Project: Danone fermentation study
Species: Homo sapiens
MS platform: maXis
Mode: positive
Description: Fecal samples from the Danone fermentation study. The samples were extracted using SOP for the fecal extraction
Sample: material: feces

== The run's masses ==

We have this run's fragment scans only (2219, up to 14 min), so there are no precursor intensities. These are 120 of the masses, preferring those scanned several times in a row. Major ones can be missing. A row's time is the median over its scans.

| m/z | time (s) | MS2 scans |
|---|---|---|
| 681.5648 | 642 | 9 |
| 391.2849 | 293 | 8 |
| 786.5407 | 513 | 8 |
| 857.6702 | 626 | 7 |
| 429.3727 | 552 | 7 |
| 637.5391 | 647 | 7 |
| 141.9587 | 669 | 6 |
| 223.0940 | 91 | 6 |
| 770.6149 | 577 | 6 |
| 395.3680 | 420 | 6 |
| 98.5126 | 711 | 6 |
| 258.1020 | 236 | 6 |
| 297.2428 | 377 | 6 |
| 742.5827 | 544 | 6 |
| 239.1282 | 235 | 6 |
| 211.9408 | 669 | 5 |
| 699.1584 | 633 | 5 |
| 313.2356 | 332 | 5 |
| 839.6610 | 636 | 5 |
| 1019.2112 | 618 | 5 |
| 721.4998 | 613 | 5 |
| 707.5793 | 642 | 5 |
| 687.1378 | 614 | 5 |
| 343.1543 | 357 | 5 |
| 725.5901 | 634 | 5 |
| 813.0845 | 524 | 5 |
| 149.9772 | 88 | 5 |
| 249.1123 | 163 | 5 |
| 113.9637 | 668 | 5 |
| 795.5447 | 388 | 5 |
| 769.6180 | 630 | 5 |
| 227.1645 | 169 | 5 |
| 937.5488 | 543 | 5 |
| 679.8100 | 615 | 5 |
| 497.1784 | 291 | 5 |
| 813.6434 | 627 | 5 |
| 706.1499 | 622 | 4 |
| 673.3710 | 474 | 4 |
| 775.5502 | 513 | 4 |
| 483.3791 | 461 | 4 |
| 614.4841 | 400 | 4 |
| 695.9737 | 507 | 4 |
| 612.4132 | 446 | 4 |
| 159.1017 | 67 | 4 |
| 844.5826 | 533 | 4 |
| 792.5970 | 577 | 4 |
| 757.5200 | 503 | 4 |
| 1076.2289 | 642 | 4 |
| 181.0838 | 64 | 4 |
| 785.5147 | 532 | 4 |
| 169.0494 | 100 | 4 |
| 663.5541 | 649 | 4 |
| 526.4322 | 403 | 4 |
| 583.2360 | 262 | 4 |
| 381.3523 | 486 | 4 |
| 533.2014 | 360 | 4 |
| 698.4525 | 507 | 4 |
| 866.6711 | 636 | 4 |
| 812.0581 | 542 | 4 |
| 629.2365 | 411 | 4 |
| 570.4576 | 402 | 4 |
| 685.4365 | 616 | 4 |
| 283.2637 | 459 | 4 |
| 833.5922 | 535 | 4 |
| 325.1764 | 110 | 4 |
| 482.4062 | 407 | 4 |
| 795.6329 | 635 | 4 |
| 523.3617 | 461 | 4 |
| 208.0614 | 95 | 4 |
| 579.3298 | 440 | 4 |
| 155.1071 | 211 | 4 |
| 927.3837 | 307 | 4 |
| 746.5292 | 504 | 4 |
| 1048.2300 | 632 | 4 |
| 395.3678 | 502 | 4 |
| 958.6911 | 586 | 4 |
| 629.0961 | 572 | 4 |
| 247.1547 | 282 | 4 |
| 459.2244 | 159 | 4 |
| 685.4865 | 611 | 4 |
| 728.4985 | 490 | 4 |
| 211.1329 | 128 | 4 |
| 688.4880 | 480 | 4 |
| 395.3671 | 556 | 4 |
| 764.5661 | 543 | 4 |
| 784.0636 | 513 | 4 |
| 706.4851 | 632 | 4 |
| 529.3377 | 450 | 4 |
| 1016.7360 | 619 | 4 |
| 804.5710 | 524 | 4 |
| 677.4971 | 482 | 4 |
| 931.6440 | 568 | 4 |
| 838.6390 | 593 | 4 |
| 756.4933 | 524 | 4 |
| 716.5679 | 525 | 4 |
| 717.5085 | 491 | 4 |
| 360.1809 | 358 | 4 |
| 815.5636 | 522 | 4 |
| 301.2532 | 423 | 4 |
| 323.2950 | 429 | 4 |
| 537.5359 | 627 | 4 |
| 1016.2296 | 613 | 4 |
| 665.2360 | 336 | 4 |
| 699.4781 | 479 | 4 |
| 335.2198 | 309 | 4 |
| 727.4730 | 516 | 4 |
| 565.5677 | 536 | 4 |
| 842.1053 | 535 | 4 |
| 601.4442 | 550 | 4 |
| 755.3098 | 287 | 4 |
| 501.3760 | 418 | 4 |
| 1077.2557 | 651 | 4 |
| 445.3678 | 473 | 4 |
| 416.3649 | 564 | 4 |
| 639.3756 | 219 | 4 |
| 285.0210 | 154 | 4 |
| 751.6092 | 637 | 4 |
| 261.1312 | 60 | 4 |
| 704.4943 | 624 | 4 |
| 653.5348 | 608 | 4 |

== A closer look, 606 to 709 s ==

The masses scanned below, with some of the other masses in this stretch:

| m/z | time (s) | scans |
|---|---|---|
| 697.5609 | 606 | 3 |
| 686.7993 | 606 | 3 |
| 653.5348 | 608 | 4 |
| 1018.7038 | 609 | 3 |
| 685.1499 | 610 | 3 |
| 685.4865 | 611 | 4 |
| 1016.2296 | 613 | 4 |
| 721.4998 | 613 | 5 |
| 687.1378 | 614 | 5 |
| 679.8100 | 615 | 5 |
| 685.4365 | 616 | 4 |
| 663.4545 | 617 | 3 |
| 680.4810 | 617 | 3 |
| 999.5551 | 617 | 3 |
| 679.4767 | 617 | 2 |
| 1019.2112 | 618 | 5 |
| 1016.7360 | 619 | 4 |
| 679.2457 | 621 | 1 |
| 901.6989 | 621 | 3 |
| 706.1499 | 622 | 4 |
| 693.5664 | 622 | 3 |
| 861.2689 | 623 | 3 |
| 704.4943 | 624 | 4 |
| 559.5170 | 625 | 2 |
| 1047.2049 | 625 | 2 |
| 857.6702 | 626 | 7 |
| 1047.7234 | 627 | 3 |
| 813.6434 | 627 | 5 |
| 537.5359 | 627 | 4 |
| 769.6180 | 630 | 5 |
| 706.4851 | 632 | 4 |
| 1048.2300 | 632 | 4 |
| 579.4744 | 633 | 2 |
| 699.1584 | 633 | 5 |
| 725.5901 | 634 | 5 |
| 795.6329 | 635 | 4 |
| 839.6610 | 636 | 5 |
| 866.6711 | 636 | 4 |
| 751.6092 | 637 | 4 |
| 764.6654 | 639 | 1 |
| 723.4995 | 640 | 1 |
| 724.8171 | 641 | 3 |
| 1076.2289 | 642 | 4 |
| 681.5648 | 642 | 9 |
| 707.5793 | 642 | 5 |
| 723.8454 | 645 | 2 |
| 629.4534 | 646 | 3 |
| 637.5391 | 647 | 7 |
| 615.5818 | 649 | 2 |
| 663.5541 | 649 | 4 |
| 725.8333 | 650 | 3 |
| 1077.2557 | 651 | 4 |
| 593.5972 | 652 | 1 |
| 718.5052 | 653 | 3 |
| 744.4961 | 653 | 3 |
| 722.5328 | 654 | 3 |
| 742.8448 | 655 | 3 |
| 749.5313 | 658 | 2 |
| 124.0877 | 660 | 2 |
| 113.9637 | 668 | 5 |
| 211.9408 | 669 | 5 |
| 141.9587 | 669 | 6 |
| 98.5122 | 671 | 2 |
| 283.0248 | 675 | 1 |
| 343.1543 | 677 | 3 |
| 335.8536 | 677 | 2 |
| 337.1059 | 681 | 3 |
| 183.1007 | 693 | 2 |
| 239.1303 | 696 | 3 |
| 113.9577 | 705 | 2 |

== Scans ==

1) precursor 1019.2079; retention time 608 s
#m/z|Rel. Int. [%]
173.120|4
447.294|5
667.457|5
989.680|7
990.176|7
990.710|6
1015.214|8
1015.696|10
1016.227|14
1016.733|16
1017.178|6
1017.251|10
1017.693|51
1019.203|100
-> No confident formula. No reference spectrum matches.

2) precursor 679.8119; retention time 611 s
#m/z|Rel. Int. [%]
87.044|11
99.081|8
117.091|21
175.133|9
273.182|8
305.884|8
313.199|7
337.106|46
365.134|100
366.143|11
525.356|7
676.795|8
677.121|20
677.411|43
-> Small ions: 117.091 C6H13O2+, 87.044 C4H7O2+. No confident formula. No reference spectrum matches.

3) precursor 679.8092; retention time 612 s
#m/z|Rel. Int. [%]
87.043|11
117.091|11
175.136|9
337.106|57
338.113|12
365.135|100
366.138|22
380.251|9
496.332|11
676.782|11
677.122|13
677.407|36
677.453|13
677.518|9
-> Small ions: 87.043 C4H7O2+. No confident formula. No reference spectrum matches.

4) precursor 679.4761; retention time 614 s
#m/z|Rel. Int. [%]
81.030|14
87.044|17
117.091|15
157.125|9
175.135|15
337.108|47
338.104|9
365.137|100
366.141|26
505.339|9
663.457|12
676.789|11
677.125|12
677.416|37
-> Small ions: 87.044 C4H7O2+. No confident formula. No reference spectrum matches.

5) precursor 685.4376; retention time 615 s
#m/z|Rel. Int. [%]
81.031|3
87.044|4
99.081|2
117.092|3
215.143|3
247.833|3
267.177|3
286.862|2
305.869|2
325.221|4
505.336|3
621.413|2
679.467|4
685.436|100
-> Ion formula probably C42H63NaO4P+. This ion alone may not settle the call.

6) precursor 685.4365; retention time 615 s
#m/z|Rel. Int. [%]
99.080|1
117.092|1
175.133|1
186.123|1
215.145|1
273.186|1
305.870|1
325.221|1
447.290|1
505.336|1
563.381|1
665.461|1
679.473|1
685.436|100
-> Ion formula probably C42H63NaO4P+. This ion alone may not settle the call.

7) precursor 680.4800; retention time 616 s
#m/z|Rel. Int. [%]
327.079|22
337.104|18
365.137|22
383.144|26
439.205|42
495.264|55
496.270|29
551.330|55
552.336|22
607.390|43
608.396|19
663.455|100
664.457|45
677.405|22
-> Likely Tris(2,4-di-tert-butylphenyl)phosphate, CC(C)(C)c1ccc(OP(=O)(Oc2ccc(C(C)(C)C)cc2C(C)(C)C)Oc2ccc(C(C)(C)C)cc2C(C)(C)C)c(C(C)(C)C)c1 (C42H63O4P, [M+NH4]+). Estimated probability 0.78.
Assigned peaks:
663.455: C42H64O4P+ (NH3 lost)
607.390: C38H56O4P+ (C4H11N lost)
551.330: C34H48O4P+
495.264: C30H40O4P+
439.205: C26H32O4P+
Possible structures for C42H63O4P [M+NH4]+ (probability):
Tris(2,4-di-tert-butylphenyl)phosphate, CC(C)(C)c1ccc(OP(=O)(Oc2ccc(C(C)(C)C)cc2C(C)(C)C)Oc2ccc(C(C)(C)C)cc2C(C)(C)C)c(C(C)(C)C)c1, p=78%
other, p=22%

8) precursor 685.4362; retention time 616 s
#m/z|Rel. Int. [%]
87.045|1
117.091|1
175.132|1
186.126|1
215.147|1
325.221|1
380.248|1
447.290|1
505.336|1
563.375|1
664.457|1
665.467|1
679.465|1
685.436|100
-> Comes out with scan 7, and the two masses fit one molecule, C42H63O4P, as [M+NH4]+ there and [M+Na]+ here. So this ion is probably C42H63NaO4P+.

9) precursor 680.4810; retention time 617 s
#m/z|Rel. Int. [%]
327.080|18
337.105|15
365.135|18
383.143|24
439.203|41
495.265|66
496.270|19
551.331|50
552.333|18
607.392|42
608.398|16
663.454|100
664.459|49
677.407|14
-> Likely Tris(2,4-di-tert-butylphenyl)phosphate, CC(C)(C)c1ccc(OP(=O)(Oc2ccc(C(C)(C)C)cc2C(C)(C)C)Oc2ccc(C(C)(C)C)cc2C(C)(C)C)c(C(C)(C)C)c1 (C42H63O4P, [M+NH4]+). Estimated probability 0.77.
Assigned peaks:
663.454: C42H64O4P+ (NH3 lost)
607.392: C38H56O4P+ (C4H11N lost)
551.331: C34H48O4P+
495.265: C30H40O4P+
439.203: C26H32O4P+
Possible structures for C42H63O4P [M+NH4]+ (probability):
Tris(2,4-di-tert-butylphenyl)phosphate, CC(C)(C)c1ccc(OP(=O)(Oc2ccc(C(C)(C)C)cc2C(C)(C)C)Oc2ccc(C(C)(C)C)cc2C(C)(C)C)c(C(C)(C)C)c1, p=77%
other, p=23%

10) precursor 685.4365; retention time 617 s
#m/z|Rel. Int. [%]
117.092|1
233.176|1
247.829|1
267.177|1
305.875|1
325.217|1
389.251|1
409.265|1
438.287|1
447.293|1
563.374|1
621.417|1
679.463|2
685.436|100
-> Appears at about the same time as scan 7, and together they fit one molecule, C42H63O4P, as [M+NH4]+ there and [M+Na]+ here. That would make the ion C42H63NaO4P+.

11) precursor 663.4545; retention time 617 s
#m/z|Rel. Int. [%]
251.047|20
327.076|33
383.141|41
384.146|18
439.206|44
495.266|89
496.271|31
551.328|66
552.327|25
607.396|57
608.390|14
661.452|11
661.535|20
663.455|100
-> Elutes with scan 7, and together they fit one molecule, C42H63O4P, as [M+NH4]+ there and [M+H]+ here. Likely Tris(2,4-di-tert-butylphenyl)phosphate, CC(C)(C)c1ccc(OP(=O)(Oc2ccc(C(C)(C)C)cc2C(C)(C)C)Oc2ccc(C(C)(C)C)cc2C(C)(C)C)c(C(C)(C)C)c1 (C42H63O4P, [M+H]+). Estimated probability 0.81. Class: Organic phosphoric acids and derivatives.
Assigned peaks:
663.455: C42H64O4P+ precursor
551.328: C34H48O4P+
495.266: C30H40O4P+
383.141: C22H24O4P+
327.076: C18H16O4P+
Possible structures for C42H63O4P [M+H]+ (probability):
Tris(2,4-di-tert-butylphenyl)phosphate, CC(C)(C)c1ccc(OP(=O)(Oc2ccc(C(C)(C)C)cc2C(C)(C)C)Oc2ccc(C(C)(C)C)cc2C(C)(C)C)c(C(C)(C)C)c1, p=81%
other, p=19%

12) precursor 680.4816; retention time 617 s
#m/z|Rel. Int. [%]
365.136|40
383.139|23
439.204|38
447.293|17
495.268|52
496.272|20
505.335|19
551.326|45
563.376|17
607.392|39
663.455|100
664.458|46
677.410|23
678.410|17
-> Likely Tris(2,4-di-tert-butylphenyl)phosphate, CC(C)(C)c1ccc(OP(=O)(Oc2ccc(C(C)(C)C)cc2C(C)(C)C)Oc2ccc(C(C)(C)C)cc2C(C)(C)C)c(C(C)(C)C)c1 (C42H63O4P, [M+NH4]+). Estimated probability 0.79.
Assigned peaks:
663.455: C42H64O4P+ (NH3 lost)
607.392: C38H56O4P+ (C4H11N lost)
551.326: C34H48O4P+
495.268: C30H40O4P+
439.204: C26H32O4P+
383.139: C22H24O4P+
Possible structures for C42H63O4P [M+NH4]+ (probability):
Tris(2,4-di-tert-butylphenyl)phosphate, CC(C)(C)c1ccc(OP(=O)(Oc2ccc(C(C)(C)C)cc2C(C)(C)C)Oc2ccc(C(C)(C)C)cc2C(C)(C)C)c(C(C)(C)C)c1, p=79%
other, p=21%

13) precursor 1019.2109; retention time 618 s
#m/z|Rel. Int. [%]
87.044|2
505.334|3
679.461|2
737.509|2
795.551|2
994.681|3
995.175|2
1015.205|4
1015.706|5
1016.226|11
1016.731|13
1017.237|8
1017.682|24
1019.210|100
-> Small ions: 87.044 C4H7O2+. No confident formula. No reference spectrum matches.

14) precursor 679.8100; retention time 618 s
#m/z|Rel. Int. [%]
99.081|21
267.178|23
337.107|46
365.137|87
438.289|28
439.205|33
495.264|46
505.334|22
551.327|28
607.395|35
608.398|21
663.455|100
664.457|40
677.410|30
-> Small ions: 99.081 C6H11O+. No confident formula. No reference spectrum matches.

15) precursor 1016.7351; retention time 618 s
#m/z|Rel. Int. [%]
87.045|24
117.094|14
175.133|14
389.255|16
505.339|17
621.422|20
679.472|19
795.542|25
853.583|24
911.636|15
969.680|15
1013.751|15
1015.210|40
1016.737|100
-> Small ions: 87.045 C4H7O2+. No confident formula. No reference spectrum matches.

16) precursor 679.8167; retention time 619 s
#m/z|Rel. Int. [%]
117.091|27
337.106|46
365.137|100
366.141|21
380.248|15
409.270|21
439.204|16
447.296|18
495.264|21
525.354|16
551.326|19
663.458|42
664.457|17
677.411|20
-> Small ions: 117.091 C6H13O2+. No confident formula. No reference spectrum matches.

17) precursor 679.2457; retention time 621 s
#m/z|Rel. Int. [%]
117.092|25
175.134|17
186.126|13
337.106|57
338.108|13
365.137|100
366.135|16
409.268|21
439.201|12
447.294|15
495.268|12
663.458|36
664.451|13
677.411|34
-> Ion formula probably C35H35N8O5S+. This scan alone may not settle the call.

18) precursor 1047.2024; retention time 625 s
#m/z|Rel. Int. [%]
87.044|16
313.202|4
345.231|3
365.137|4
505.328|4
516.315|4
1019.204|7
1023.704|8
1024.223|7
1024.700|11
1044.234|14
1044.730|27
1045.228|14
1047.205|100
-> Precursor loses CO to 1019.204. Small ions: 87.044 C4H7O2+. No confident formula. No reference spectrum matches.

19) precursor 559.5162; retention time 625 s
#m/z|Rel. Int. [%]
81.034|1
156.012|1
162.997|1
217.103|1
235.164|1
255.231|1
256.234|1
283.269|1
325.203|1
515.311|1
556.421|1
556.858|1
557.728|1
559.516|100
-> Composition C34H68N2NaO2+; not identified further. This ion alone may not settle the call.

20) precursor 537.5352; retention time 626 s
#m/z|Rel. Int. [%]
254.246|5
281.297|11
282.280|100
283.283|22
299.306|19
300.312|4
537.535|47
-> [M+H]+ of C34H68N2O2; a weak lead is N-[2-(hexadecanoylamino)ethyl]hexadecanamide, CCCCCCCCCCCCCCCC(=O)NCCNC(=O)CCCCCCCCCCCCCCC or something close to it. Estimated probability 0.67.
Assigned peaks:
537.535: C34H69N2O2+ precursor
299.306: C18H39N2O+
282.280: C18H36NO+
254.246: C16H32NO+

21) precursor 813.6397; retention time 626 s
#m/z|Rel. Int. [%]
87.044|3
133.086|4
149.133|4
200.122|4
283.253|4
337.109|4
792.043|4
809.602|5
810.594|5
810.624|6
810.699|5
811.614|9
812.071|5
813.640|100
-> Small ions: 149.133 C11H17+, 133.086 C6H13O3+, 87.044 C4H7O2+. Possible markers: 133.086 (polyethylene glycol unit). No confident formula. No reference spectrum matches.

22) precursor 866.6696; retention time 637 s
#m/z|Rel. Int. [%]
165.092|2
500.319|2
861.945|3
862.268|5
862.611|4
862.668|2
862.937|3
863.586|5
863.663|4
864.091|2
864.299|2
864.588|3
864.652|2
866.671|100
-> Ion formula probably C48H93NNaO10+. This ion alone may not settle the call.

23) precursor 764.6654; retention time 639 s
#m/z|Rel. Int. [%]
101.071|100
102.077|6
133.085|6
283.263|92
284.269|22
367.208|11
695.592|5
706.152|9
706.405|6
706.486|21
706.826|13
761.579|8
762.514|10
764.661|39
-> Ion formula probably C43H90NO9+.

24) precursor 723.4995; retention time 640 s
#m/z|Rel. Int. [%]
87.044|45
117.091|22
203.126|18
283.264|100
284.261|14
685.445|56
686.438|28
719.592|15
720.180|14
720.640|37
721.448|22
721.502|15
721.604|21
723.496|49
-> Small ions: 117.091 C6H13O2+, 87.044 C4H7O2+. No confident formula. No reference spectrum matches.

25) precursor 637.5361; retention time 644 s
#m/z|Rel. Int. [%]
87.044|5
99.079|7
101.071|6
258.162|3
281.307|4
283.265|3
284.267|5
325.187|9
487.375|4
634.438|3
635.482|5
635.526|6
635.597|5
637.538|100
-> Likely inorganic or metal-containing ion. This scan alone may not settle the call. Estimated probability 0.77.

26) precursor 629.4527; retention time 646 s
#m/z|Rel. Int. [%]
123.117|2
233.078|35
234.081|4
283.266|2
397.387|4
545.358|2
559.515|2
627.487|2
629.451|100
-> Ion formula probably C40H62NaO4+. Estimated probability 0.50.
Assigned peaks:
629.451: C40H62NaO4+ precursor
545.358: C34H50NaO4+ (C6H12 lost)
233.078: C11H14NaO4+
123.117: C9H15+
Possible structures for C40H62O4 [M+Na]+ (probability):
CCC(CCC(C)C1CCC2C3CC=C4CC(OC(=O)CCc5ccc(OC)c(OC)c5)CCC4(C)C3CCC12C)C(C)C (in silico), p=17%
other, p=83%

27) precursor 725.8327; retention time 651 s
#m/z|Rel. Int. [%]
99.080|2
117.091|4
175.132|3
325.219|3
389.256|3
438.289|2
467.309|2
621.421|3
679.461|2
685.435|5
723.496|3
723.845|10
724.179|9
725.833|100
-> Small ions: 117.091 C6H13O2+, 99.080 C6H11O+. No confident formula. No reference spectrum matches.

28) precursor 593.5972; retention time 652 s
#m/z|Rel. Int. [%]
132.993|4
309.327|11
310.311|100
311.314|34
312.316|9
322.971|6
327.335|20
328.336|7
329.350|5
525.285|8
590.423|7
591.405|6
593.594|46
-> [M+H]+ of C38H76N2O2; a weak lead is CCCCCCCCCCCCCCCCCC(=O)NCCNC(=O)CCCCCCCCCCCCCCCCC or something close to it. This scan alone may not settle the call. Estimated probability 0.64.
Assigned peaks:
593.594: C38H77N2O2+ precursor
327.335: C20H43N2O+
310.311: C20H40NO+
309.327: C20H41N2+

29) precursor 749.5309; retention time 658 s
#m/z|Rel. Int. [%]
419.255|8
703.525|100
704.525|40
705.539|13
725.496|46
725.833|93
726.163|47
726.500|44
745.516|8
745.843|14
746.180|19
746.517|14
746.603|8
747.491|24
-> Precursor loses CO2 to 705.539, CH2O2 to 703.525. No confident formula. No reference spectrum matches.

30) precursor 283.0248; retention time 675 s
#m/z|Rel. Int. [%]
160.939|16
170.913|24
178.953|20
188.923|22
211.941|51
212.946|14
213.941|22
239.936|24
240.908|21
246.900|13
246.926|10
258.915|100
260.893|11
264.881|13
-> Likely inorganic or metal-containing ion. Estimated probability 0.65.

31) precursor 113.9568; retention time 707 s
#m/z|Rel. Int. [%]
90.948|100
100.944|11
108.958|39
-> Likely inorganic or metal-containing ion. This scan alone may not settle the call. Estimated probability 0.63.

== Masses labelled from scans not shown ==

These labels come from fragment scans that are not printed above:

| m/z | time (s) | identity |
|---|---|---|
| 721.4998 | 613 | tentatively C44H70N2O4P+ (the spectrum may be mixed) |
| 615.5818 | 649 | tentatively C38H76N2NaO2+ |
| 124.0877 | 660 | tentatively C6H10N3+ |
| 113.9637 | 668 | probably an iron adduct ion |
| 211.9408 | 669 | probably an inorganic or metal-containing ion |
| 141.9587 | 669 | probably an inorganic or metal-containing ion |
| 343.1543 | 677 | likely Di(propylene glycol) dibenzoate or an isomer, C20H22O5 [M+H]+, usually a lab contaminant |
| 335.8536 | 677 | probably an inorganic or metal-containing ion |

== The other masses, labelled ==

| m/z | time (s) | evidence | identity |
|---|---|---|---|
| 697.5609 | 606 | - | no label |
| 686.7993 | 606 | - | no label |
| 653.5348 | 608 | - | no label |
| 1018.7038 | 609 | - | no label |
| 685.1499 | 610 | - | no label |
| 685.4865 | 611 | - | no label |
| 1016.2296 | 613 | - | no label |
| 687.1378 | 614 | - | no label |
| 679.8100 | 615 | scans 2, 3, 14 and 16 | no label |
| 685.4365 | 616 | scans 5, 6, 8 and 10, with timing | probably [M+Na]+ of the molecule that gives 663.4545 (likely Tris(2,4-di-tert-butylphenyl)phosphate), usually a lab contaminant |
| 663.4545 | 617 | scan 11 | likely Tris(2,4-di-tert-butylphenyl)phosphate, C42H63O4P [M+H]+, usually a lab contaminant |
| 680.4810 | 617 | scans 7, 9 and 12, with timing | probably [M+NH4]+ of the molecule that gives 663.4545 (likely Tris(2,4-di-tert-butylphenyl)phosphate), usually a lab contaminant |
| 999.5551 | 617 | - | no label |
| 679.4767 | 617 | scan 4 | no label |
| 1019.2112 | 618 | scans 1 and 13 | no label |
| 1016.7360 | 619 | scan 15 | no label |
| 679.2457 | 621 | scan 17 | tentatively C35H35N8O5S+ |
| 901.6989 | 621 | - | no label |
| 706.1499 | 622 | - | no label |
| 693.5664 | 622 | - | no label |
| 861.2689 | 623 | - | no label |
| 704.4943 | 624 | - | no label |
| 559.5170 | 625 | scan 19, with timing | probably [M+Na]+ of the molecule that gives 537.5359 (tentatively N-[2-(hexadecanoylamino)ethyl]hexadecanamide or an isomer), usually a lab contaminant |
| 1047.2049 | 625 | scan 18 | no label |
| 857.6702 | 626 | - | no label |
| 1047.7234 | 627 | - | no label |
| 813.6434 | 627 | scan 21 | no label |
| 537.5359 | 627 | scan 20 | tentatively N-[2-(hexadecanoylamino)ethyl]hexadecanamide or an isomer, C34H68N2O2 [M+H]+, usually a lab contaminant |
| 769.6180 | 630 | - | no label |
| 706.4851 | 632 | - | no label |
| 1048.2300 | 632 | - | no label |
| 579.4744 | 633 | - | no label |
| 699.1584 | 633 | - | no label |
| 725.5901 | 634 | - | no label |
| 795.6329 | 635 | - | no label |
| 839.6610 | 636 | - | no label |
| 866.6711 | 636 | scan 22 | tentatively C48H93NNaO10+ |
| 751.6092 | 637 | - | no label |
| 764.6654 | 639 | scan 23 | tentatively C43H90NO9+ |
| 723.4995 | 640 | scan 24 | no label |
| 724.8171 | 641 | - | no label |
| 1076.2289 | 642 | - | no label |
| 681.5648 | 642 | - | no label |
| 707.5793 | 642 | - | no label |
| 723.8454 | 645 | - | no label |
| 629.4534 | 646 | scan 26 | tentatively C40H62NaO4+ |
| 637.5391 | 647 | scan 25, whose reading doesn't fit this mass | no label |
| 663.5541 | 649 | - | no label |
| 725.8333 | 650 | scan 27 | no label |
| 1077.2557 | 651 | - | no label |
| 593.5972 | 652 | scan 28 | tentatively CCCCCCCCCCCCCCCCCC(=O)NCCNC(=O)CCCCCCCCCCCCCCCCC or an isomer, C38H76N2O2 [M+H]+, usually a lab contaminant |
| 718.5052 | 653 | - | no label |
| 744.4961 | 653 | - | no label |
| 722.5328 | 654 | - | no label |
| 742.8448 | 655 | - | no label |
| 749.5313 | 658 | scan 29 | no label |
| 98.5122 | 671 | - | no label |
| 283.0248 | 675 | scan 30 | probably an inorganic or metal-containing ion |
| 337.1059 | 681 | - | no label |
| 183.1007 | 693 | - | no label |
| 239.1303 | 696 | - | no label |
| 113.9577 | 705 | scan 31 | probably an inorganic or metal-containing ion |

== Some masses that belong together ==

- At 617 s, 3 masses probably come from one molecule, likely Tris(2,4-di-tert-butylphenyl)phosphate (C42H63O4P), usually a lab contaminant: 663.4545 [M+H]+, 685.4365 [M+Na]+ and 680.4810 [M+NH4]+.
- At 627 s, 2 masses probably come from one molecule, tentatively N-[2-(hexadecanoylamino)ethyl]hexadecanamide or an isomer (C34H68N2O2), usually a lab contaminant: 537.5359 [M+H]+ and 559.5170 [M+Na]+.